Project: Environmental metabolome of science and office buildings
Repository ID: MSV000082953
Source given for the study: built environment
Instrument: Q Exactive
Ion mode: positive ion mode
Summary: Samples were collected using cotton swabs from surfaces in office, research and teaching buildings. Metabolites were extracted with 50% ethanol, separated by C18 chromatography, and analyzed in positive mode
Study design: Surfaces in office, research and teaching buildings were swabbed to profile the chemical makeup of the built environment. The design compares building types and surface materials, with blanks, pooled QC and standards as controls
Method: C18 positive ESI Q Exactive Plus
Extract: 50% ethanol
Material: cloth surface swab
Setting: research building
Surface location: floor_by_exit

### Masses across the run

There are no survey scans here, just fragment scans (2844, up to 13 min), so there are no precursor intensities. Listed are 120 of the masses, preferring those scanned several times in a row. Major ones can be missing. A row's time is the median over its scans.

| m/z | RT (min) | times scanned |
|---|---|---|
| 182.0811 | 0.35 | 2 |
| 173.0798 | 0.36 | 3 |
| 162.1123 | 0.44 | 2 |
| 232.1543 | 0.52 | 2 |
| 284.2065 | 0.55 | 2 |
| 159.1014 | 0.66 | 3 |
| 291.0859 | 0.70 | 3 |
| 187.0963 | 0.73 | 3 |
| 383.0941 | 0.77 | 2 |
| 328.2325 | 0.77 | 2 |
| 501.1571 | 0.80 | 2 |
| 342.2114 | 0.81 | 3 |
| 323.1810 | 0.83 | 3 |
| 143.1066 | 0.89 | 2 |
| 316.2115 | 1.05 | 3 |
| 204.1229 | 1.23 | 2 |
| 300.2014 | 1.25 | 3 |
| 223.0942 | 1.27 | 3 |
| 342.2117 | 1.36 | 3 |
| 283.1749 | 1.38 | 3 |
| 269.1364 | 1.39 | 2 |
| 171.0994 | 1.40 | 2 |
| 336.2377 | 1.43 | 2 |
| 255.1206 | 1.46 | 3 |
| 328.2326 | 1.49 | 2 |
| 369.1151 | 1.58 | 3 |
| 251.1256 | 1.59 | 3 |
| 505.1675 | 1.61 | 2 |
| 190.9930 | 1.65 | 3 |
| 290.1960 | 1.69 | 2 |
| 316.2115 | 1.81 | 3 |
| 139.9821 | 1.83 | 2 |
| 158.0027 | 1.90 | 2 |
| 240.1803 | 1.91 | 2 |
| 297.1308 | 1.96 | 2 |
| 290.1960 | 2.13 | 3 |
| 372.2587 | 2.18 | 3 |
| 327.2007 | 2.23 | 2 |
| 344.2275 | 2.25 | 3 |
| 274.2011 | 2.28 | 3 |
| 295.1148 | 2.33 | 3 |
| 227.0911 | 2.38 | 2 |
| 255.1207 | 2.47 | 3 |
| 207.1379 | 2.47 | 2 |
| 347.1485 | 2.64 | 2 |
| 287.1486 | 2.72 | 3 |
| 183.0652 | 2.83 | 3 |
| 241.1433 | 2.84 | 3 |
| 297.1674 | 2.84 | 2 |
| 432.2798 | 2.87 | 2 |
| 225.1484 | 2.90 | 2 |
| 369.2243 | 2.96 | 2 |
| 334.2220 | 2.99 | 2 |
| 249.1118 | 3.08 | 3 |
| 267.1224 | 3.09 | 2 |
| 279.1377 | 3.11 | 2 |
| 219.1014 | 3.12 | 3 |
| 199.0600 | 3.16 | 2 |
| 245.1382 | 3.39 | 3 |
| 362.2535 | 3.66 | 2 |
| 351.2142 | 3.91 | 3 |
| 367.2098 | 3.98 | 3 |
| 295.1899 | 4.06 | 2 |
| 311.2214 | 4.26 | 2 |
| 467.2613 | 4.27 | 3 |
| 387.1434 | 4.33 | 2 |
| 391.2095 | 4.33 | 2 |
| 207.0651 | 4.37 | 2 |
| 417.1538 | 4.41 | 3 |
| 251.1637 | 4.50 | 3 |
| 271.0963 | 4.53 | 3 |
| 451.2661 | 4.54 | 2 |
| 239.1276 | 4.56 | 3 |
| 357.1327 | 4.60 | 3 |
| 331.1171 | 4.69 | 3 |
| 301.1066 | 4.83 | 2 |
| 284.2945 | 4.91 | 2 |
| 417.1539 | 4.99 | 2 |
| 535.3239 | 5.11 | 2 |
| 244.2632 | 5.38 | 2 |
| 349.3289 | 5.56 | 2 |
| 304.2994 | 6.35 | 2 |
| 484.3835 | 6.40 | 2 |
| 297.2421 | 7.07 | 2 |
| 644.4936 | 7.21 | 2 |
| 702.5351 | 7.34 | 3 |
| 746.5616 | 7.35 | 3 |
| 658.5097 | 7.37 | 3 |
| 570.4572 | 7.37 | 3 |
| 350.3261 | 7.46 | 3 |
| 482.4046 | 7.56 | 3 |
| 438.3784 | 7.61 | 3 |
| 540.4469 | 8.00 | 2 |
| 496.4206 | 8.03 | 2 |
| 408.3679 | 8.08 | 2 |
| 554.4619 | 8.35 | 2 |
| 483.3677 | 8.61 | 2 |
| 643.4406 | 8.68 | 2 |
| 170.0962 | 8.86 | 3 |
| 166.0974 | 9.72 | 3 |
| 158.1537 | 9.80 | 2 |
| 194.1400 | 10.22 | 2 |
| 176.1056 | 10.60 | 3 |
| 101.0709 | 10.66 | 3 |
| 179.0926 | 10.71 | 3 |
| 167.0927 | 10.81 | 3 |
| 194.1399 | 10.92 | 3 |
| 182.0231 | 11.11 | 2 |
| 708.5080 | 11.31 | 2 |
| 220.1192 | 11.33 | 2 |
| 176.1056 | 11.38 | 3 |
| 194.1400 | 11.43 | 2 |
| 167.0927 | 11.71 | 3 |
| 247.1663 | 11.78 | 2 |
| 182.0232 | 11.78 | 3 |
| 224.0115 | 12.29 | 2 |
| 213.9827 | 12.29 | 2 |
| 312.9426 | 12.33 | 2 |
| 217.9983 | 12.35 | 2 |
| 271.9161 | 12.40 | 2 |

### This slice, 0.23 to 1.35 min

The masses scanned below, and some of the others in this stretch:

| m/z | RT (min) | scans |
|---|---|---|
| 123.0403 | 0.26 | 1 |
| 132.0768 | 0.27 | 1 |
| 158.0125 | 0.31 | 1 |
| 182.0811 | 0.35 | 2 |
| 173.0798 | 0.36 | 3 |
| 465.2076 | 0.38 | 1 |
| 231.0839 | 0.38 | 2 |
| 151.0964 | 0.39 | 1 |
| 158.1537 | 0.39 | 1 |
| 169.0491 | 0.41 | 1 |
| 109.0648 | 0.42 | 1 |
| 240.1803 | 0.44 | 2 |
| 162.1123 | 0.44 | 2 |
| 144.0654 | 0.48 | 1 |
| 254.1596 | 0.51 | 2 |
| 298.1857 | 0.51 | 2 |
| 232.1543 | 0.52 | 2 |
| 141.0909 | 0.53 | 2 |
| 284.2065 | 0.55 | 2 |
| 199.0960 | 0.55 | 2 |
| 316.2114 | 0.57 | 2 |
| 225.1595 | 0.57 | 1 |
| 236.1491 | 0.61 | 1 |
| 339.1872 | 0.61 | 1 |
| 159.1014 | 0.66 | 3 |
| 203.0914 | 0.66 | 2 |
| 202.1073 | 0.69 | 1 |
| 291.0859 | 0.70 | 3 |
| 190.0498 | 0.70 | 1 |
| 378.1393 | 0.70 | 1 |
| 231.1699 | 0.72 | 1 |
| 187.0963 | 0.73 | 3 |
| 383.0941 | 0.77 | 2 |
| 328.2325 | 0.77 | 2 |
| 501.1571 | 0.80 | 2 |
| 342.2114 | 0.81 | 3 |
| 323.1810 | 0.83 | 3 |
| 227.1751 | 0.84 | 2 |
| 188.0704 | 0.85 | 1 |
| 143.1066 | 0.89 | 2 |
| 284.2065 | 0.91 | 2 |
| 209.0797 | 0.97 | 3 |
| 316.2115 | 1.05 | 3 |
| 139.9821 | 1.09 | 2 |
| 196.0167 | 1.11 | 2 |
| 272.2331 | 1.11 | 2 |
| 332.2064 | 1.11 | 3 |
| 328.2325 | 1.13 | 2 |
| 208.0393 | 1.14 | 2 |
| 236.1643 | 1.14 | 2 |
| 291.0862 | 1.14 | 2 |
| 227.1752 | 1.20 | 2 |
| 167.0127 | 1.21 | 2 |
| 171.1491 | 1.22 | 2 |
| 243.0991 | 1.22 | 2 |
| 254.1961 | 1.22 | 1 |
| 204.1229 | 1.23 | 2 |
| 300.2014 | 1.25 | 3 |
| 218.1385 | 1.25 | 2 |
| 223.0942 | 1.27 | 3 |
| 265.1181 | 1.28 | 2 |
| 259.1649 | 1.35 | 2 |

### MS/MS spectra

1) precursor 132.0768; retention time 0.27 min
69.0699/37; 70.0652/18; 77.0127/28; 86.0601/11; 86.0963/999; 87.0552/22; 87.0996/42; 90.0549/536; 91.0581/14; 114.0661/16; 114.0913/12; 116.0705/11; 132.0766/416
Composition C4H10N3O2+; not identified further.

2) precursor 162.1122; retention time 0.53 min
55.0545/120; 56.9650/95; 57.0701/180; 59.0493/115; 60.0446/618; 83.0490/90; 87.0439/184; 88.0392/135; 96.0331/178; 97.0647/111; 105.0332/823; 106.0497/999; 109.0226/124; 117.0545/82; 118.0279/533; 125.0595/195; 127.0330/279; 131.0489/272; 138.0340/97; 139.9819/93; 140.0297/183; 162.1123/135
Composition C7H16NO3+; not identified further.

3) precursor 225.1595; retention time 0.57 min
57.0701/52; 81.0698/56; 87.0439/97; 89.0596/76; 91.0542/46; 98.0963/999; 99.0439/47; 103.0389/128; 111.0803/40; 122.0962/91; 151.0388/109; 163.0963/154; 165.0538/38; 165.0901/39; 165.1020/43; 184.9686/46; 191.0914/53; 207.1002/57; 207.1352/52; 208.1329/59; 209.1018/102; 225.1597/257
Ion C12H21N2O2+, likely [M+H]+ of C12H20N2O2; structure open.
Fragment ions: 225.1597: precursor | 208.1329: C12H18NO2+ (NH3 lost) | 122.0962: C8H12N+ | 111.0803: C7H11O+ | 99.0439: C5H7O2+ | 98.0963: C6H12N+ | 91.0542: C7H7+ | 87.0439: C4H7O2+ | 81.0698: C6H9+ | 57.0701: C4H9+

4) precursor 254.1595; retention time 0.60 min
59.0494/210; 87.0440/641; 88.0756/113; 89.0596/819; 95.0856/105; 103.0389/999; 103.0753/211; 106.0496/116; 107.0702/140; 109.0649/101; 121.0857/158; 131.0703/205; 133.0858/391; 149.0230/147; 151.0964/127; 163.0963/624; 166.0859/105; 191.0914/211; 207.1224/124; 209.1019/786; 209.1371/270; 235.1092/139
Ion C10H24NO6+, likely [M+NH4]+ of C10H20O6; structure open.
Fragment ions: 209.1371: C9H21O5+ (CH3NO lost) | 209.1019: C8H17O6+ (C2H7N lost) | 207.1224: C9H19O5+ (CH5NO lost) | 191.0914: C8H15O5+ | 166.0859: C9H12NO2+ | 163.0963: C7H15O4+ (C3H9NO2 lost) | 151.0964: C6H15O4+ | 133.0858: C6H13O3+ | 131.0703: C6H11O3+ | 121.0857: C5H13O3+ | 109.0649: C7H9O+ | 107.0702: C4H11O3+ | 103.0753: C5H11O2+ | 103.0389: C4H7O3+ | 95.0856: C7H11+ | 89.0596: C4H9O2+ | 87.0440: C4H7O2+ | 59.0494: C3H7O+

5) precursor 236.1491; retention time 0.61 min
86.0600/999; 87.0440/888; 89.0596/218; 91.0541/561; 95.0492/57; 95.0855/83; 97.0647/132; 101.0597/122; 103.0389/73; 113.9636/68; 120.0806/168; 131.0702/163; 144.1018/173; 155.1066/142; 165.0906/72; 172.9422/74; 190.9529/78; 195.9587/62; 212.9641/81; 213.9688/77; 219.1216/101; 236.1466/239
Tentative composition C10H22NO5+. This scan alone may not settle the call.
Fragment ions: 236.1466: precursor | 219.1216: C10H19O5+ (NH3 lost) | 165.0906: C10H13O2+ | 155.1066: C9H15O2+ | 144.1018: C7H14NO2+ (C3H8O3 lost) | 131.0702: C6H11O3+ | 120.0806: C8H10N+ | 103.0389: C4H7O3+ | 101.0597: C5H9O2+ | 97.0647: C6H9O+ | 95.0855: C7H11+ | 95.0492: C6H7O+ | 91.0541: C7H7+ | 89.0596: C4H9O2+ | 87.0440: C4H7O2+ | 86.0600: C4H8NO+

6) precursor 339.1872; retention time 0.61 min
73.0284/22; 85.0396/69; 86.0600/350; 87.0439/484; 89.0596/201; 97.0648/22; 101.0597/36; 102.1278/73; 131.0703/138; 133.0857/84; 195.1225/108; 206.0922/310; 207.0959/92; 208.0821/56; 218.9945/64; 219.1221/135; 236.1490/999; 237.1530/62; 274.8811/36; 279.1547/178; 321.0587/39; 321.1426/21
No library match. Candidate ion formulas, none certain: C12H27N4O7+, score 0.42. By mass alone: 133.0857 C6H13O3+, 131.0703 C6H11O3+, 102.1278 C6H16N+, 89.0596 C4H9O2+, 87.0439 C4H7O2+, 86.0600 C4H8NO+, 85.0396 C3H5N2O+.

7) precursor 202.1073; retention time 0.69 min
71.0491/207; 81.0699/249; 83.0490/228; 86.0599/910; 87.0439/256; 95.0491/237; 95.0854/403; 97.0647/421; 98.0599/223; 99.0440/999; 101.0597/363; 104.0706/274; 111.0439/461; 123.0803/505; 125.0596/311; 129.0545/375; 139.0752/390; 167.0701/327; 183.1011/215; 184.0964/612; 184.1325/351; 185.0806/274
Composition C9H16NO4+; not identified further.
Fragment ions: 185.0806: C9H13O4+ (NH3 lost) | 184.0964: C9H14NO3+ (H2O lost) | 167.0701: C9H11O3+ (H2O + NH3 lost) | 139.0752: C8H11O2+ (CH5NO2 lost) | 129.0545: C6H9O3+ (C3H7NO lost) | 125.0596: C7H9O2+ (C2H7NO2 lost) | 123.0803: C8H11O+ (CH5NO3 lost) | 111.0439: C6H7O2+ (C3H9NO2 lost) | 104.0706: C4H10NO2+ (C5H6O2 lost) | 101.0597: C5H9O2+ | 99.0440: C5H7O2+ | 98.0599: C5H8NO+ | 97.0647: C6H9O+ | 95.0854: C7H11+ | 95.0491: C6H7O+ | 87.0439: C4H7O2+ | 86.0599: C4H8NO+ | 83.0490: C5H7O+ | 81.0699: C6H9+ | 71.0491: C4H7O+

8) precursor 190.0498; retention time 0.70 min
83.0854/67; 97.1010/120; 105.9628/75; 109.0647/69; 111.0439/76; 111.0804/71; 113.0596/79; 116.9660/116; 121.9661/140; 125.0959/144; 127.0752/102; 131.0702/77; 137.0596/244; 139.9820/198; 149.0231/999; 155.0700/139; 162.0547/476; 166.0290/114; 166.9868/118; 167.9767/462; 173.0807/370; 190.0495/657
Composition C10H8NO3+; not identified further. Another ion of the same compound would help confirm this. Some main peaks are unassigned, so the spectrum may be mixed.

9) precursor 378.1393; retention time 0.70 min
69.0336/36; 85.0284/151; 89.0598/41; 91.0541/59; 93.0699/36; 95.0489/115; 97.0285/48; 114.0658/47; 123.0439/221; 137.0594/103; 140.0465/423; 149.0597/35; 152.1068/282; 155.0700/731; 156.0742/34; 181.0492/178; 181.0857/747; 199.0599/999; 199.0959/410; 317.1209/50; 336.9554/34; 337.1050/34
Composition C15H24NO10+; not identified further. Class: Tannins.
Fragment ions: 199.0959: C10H15O4+ | 199.0599: C9H11O5+ | 181.0857: C10H13O3+ | 181.0492: C9H9O4+ | 155.0700: C8H11O3+ | 152.1068: C9H14NO+ | 140.0465: C7H8O3+• | 137.0594: C8H9O2+ | 123.0439: C7H7O2+ | 97.0285: C5H5O2+ | 95.0489: C6H7O+ | 91.0541: C7H7+ | 89.0598: C4H9O2+ | 85.0284: C4H5O2+

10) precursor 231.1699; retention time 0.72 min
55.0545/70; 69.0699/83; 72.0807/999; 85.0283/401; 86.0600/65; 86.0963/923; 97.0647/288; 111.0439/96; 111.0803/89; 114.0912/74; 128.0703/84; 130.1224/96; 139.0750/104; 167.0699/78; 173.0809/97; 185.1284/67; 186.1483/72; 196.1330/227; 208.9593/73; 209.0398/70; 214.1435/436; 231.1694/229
Ion C11H23N2O3+, likely [M+H]+ of C11H22N2O3; structure open.
Fragment ions: 231.1694: precursor | 214.1435: C11H20NO3+ (NH3 lost) | 196.1330: C11H18NO2+ (H2O + NH3 lost) | 186.1483: C10H20NO2+ (CH3NO lost) | 185.1284: C9H17N2O2+ (C2H6O lost) | 139.0750: C8H11O2+ | 130.1224: C7H16NO+ | 128.0703: C6H10NO2+ | 114.0912: C6H12NO+ | 111.0803: C7H11O+ | 111.0439: C6H7O2+ | 97.0647: C6H9O+ | 86.0963: C5H12N+ | 86.0600: C4H8NO+ | 85.0283: C4H5O2+ | 72.0807: C4H10N+ | 69.0699: C5H9+ | 55.0545: C4H7+

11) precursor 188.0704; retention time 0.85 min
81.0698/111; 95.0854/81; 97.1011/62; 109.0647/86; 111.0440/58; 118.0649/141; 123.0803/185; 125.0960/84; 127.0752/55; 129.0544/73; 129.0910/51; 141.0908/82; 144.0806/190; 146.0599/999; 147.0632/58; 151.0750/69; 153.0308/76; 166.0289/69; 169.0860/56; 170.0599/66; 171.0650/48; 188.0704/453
Composition C11H10NO2+; not identified further.
Fragment ions: 188.0704: precursor | 170.0599: C11H8NO+ (H2O lost) | 146.0599: C9H8NO+ (C2H2O lost) | 144.0806: C10H10N+ (CO2 lost) | 118.0649: C8H8N+ (C3H2O2 lost) | 111.0440: C6H7O2+ (C5H3N lost)

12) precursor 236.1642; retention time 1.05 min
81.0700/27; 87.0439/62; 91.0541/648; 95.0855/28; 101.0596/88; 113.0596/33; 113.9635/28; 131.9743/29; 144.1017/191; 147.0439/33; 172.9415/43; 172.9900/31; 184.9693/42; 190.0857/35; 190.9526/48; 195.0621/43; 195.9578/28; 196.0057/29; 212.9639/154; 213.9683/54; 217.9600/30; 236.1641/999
Composition C14H22NO2+; not identified further.
Fragment ions: 236.1641: precursor | 144.1017: C7H14NO2+ (C7H8 lost) | 113.0596: C6H9O2+ | 101.0596: C5H9O2+ | 95.0855: C7H11+ | 91.0541: C7H7+ | 87.0439: C4H7O2+ | 81.0700: C6H9+

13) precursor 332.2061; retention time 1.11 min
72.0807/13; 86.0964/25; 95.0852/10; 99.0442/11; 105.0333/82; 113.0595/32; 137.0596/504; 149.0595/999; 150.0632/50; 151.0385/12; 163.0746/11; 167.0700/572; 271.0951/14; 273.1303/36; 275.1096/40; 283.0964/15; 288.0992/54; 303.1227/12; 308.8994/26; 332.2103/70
Ion C16H30NO6+, likely [M+NH4]+ of C16H26O6; structure open. This scan alone may not settle the call.
Fragment ions: 332.2103: precursor | 167.0700: C9H11O3+ | 149.0595: C9H9O2+ | 137.0596: C8H9O2+ | 105.0333: C7H5O+

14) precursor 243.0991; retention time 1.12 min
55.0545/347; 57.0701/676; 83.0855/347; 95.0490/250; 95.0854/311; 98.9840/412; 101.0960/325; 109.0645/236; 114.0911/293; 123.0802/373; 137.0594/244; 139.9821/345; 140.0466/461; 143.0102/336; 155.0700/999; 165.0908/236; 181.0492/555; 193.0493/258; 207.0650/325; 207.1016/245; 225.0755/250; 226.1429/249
Likely 2-butoxyethyl 2-hydroxyethyl hydrogen phosphate, CCCCOCCOP(=O)(O)OCCO (C8H19O6P, [M+H]+).
Candidates for C8H19O6P [M+H]+, with the chance of each: 2-butoxyethyl 2-hydroxyethyl hydrogen phosphate, CCCCOCCOP(=O)(O)OCCO, p=71% | other, p=29%
Fragment ions: 155.0700: C8H11O3+ | 143.0102: C2H8O5P+ | 140.0466: C7H8O3+• | 137.0594: C8H9O2+ | 123.0802: C8H11O+ | 109.0645: C7H9O+ | 101.0960: C6H13O+ (*CCOCCCC) | 98.9840: H4O4P+ | 95.0854: C7H11+ | 95.0490: C6H7O+ | 83.0855: C6H11+ | 57.0701: C4H9+ (*CCCC) | 55.0545: C4H7+

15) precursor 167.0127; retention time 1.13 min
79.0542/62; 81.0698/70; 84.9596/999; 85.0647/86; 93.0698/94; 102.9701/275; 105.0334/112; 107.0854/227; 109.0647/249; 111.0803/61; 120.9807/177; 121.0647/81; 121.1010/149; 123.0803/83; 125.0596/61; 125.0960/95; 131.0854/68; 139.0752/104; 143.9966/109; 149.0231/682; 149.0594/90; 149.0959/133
Likely inorganic or metal-containing ion. This scan alone may not settle the call.

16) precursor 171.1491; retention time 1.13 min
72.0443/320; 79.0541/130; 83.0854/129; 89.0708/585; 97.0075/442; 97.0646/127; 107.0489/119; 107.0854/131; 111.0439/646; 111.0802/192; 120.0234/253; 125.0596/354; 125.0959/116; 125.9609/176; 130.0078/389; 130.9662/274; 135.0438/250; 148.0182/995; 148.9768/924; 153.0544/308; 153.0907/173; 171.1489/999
Tentative composition C9H19N2O+. This scan alone may not settle the call. Some main peaks are unassigned, so the spectrum may be mixed.

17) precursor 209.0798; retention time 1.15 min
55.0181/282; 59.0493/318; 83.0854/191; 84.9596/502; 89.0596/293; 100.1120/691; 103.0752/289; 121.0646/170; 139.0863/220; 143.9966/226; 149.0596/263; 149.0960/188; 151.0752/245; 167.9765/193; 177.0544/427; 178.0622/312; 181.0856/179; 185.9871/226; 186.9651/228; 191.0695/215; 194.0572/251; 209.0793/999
Composition C11H13O4+; not identified further. This scan alone may not settle the call.
Fragment ions: 209.0793: precursor | 194.0572: C10H10O4+• | 191.0695: C11H11O3+ (H2O lost) | 181.0856: C10H13O3+ (CO lost) | 178.0622: C10H10O3+• | 177.0544: C10H9O3+ (CH4O lost) | 151.0752: C9H11O2+ (C2H2O2 lost) | 149.0596: C9H9O2+ (C2H4O2 lost) | 121.0646: C8H9O+ (C3H4O3 lost) | 89.0596: C4H9O2+ | 59.0493: C3H7O+ | 55.0181: C3H3O+

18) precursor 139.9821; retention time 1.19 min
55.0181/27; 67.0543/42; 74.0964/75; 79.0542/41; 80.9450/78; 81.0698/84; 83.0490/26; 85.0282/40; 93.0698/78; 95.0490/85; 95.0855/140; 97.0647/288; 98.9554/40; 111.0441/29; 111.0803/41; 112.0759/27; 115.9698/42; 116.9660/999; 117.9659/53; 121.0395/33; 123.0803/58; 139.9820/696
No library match. Formula: undetermined.

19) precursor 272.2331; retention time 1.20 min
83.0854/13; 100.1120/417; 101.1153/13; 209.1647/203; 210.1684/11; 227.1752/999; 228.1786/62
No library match. Candidate ion formulas, none certain: C14H30N3O2+, score 0.78. Top candidate: [M+H]+ of C14H29N3O2. Assuming C14H30N3O2+: peaks explained: 227.1752 C12H23N2O2+, 209.1647 C12H21N2O+, 100.1120 C6H14N+. Mass differences fit C2H7N to 227.1752.

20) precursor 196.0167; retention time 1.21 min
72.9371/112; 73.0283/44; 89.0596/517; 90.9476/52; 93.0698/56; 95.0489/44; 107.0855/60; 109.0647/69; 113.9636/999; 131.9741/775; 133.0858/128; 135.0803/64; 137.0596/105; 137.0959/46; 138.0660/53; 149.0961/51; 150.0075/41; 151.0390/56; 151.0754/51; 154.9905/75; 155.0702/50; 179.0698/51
Likely iron adduct ion: FeC6H10N3O+.

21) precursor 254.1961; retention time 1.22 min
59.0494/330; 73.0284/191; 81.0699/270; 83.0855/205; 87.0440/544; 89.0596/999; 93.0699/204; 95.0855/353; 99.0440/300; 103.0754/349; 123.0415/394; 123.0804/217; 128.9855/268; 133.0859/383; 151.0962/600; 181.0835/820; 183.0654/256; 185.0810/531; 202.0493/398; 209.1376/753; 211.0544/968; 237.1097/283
Ion C11H28NO5+, likely [M+NH4]+ of C11H24O5; structure open. This scan alone may not settle the call.
Fragment ions: 209.1376: C9H21O5+ (C2H7N lost) | 151.0962: C6H15O4+ | 133.0859: C6H13O3+ | 123.0804: C8H11O+ | 103.0754: C5H11O2+ | 99.0440: C5H7O2+ | 95.0855: C7H11+ | 93.0699: C7H9+ | 89.0596: C4H9O2+ | 87.0440: C4H7O2+ | 83.0855: C6H11+ | 81.0699: C6H9+ | 73.0284: C3H5O2+ | 59.0494: C3H7O+

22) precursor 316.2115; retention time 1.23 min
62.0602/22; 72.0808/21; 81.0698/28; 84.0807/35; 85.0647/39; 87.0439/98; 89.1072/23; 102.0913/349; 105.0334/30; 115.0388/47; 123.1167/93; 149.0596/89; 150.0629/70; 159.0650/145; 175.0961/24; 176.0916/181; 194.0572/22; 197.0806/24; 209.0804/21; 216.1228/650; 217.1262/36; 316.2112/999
[M+H]+ of C16H29NO5; best candidate, uncertain: COC(=O)CCC(=O)OCCN1C(C)(C)CC(O)CC1(C)C.
Candidates for C16H29NO5 [M+H]+, with the chance of each: COC(=O)CCC(=O)OCCN1C(C)(C)CC(O)CC1(C)C, p=62% | C=C(CC(=O)OC)OOCCN1C(C)(C)CC(O)CC1(C)C, p=6% | COC(=O)CCC(=O)OCCN1C(C)(C)CCC(O)C1(C)C, p=3% | other, p=29%
Fragment ions: 316.2112: precursor | 216.1228: C10H18NO4+ | 176.0916: C7H14NO4+ | 159.0650: C7H11O4+ | 149.0596: C9H9O2+ | 123.1167: C9H15+ | 115.0388: C5H7O3+ | 105.0334: C7H5O+ | 102.0913: C5H12NO+ | 87.0439: C4H7O2+ | 85.0647: C5H9O+ | 84.0807: C5H10N+ | 81.0698: C6H9+

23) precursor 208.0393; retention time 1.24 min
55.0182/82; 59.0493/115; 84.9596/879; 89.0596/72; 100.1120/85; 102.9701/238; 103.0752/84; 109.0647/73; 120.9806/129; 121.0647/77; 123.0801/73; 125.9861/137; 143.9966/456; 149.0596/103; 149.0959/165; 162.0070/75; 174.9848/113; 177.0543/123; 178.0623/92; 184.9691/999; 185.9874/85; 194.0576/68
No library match. Formula: undetermined. By mass alone: 89.0596 C4H9O2+, 59.0493 C3H7O+, 55.0182 C3H3O+.

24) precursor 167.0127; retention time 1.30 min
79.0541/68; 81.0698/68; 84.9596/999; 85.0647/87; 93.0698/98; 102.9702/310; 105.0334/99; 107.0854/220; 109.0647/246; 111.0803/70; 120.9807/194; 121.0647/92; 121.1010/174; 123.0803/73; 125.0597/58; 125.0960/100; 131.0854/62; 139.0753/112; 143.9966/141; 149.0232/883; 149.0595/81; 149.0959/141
Likely inorganic or metal-containing ion. This scan alone may not settle the call.

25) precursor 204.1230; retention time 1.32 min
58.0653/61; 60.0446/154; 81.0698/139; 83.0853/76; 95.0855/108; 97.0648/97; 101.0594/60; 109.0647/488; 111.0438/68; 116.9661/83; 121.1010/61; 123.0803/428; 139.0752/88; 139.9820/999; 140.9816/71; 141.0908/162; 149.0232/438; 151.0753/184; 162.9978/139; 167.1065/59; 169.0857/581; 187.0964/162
Ion C9H18NO4+, likely [M+NH4]+ of C9H14O4; structure open.
Fragment ions: 187.0964: C9H15O4+ (NH3 lost) | 169.0857: C9H13O3+ (H2O + NH3 lost) | 151.0753: C9H11O2+ (2 H2O + NH3 lost) | 141.0908: C8H13O2+ (CH5NO2 lost) | 139.0752: C8H11O2+ | 123.0803: C8H11O+ | 111.0438: C6H7O2+ | 109.0647: C7H9O+ | 101.0594: C5H9O2+ | 97.0648: C6H9O+ | 95.0855: C7H11+ | 83.0853: C6H11+ | 81.0698: C6H9+

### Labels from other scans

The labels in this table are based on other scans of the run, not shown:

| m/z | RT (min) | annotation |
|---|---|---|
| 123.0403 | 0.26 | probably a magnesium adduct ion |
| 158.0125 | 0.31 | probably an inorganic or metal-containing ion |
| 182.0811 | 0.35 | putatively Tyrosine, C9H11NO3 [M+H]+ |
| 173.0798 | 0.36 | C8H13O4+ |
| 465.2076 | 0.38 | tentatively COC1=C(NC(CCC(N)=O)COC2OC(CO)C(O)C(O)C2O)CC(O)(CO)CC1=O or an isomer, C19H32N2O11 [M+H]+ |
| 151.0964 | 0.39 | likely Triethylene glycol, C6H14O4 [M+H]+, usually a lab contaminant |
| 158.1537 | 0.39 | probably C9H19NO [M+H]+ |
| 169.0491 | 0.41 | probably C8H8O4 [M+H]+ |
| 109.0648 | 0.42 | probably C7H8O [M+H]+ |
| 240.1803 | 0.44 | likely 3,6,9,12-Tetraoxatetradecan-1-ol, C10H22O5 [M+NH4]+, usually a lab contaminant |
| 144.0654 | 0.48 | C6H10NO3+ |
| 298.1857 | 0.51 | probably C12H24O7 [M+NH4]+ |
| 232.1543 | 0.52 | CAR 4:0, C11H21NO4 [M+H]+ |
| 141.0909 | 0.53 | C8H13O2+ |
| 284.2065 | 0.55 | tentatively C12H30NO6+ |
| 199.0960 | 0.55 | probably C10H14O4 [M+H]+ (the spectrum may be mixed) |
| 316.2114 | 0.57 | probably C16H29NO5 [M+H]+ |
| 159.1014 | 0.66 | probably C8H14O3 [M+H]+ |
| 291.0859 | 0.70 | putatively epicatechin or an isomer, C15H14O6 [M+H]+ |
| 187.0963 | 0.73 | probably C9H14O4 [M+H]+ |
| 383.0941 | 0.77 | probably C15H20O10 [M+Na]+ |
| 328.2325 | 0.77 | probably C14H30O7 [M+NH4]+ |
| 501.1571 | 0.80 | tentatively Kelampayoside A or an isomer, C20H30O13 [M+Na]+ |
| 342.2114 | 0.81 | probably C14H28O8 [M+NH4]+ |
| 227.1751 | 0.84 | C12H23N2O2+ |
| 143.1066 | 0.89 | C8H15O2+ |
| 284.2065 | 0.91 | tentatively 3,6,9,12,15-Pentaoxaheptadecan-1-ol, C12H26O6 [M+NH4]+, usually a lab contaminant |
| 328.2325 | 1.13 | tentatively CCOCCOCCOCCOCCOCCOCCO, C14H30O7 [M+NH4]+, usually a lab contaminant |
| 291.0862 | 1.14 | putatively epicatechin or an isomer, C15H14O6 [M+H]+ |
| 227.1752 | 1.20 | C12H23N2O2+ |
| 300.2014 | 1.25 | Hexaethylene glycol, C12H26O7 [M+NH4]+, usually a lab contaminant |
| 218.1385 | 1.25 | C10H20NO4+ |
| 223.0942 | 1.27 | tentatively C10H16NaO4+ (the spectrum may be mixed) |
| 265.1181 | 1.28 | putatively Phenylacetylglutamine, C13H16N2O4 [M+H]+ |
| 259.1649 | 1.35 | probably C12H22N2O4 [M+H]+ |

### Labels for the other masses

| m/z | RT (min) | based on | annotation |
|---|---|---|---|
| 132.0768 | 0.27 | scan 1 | probably C4H10N3O2+ |
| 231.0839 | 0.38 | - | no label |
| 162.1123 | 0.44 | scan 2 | probably C7H16NO3+ |
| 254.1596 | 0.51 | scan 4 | probably C10H20O6 [M+NH4]+ |
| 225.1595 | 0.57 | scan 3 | probably C12H20N2O2 [M+H]+ |
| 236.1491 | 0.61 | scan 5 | tentatively C10H22NO5+ |
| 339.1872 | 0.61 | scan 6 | no label |
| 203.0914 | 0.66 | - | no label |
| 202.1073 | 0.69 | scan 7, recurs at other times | C9H16NO4+ (perhaps background, or a peak's tail) |
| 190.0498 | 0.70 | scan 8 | probably C10H8NO3+ (the spectrum may be mixed) |
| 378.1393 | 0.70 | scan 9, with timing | probably [M+NH4]+ of the molecule that gives 383.0941 (C15H20O10) |
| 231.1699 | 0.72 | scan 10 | probably C11H22N2O3 [M+H]+ |
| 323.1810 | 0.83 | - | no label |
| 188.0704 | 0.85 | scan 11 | C11H10NO2+ |
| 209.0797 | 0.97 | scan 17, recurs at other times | probably C11H13O4+ (perhaps background, or a peak's tail) |
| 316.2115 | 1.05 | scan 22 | tentatively COC(=O)CCC(=O)OCCN1C(C)(C)CC(O)CC1(C)C, C16H29NO5 [M+H]+, usually a lab contaminant |
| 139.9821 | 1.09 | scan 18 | no label |
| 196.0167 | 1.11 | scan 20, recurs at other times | probably an iron adduct ion (perhaps background, or a peak's tail) |
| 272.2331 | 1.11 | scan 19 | no label |
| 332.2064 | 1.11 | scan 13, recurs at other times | probably C16H26O6 [M+NH4]+ (perhaps background, or a peak's tail) |
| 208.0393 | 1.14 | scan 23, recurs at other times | no label (perhaps background, or a peak's tail) |
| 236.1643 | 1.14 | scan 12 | C14H22NO2+ |
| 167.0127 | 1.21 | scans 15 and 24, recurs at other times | probably an inorganic or metal-containing ion (perhaps background, or a peak's tail) |
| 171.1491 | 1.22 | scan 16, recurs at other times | tentatively C9H19N2O+ (the spectrum may be mixed) (perhaps background, or a peak's tail) |
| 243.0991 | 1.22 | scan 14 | likely 2-butoxyethyl 2-hydroxyethyl hydrogen phosphate, C8H19O6P [M+H]+, usually a lab contaminant |
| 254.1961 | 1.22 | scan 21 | probably C11H24O5 [M+NH4]+ |
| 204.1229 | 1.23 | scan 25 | probably C9H14O4 [M+NH4]+ |

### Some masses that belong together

- At 0.77 min, 2 masses probably come from one molecule, C15H20O10: 383.0941 [M+Na]+ and 378.1393 [M+NH4]+.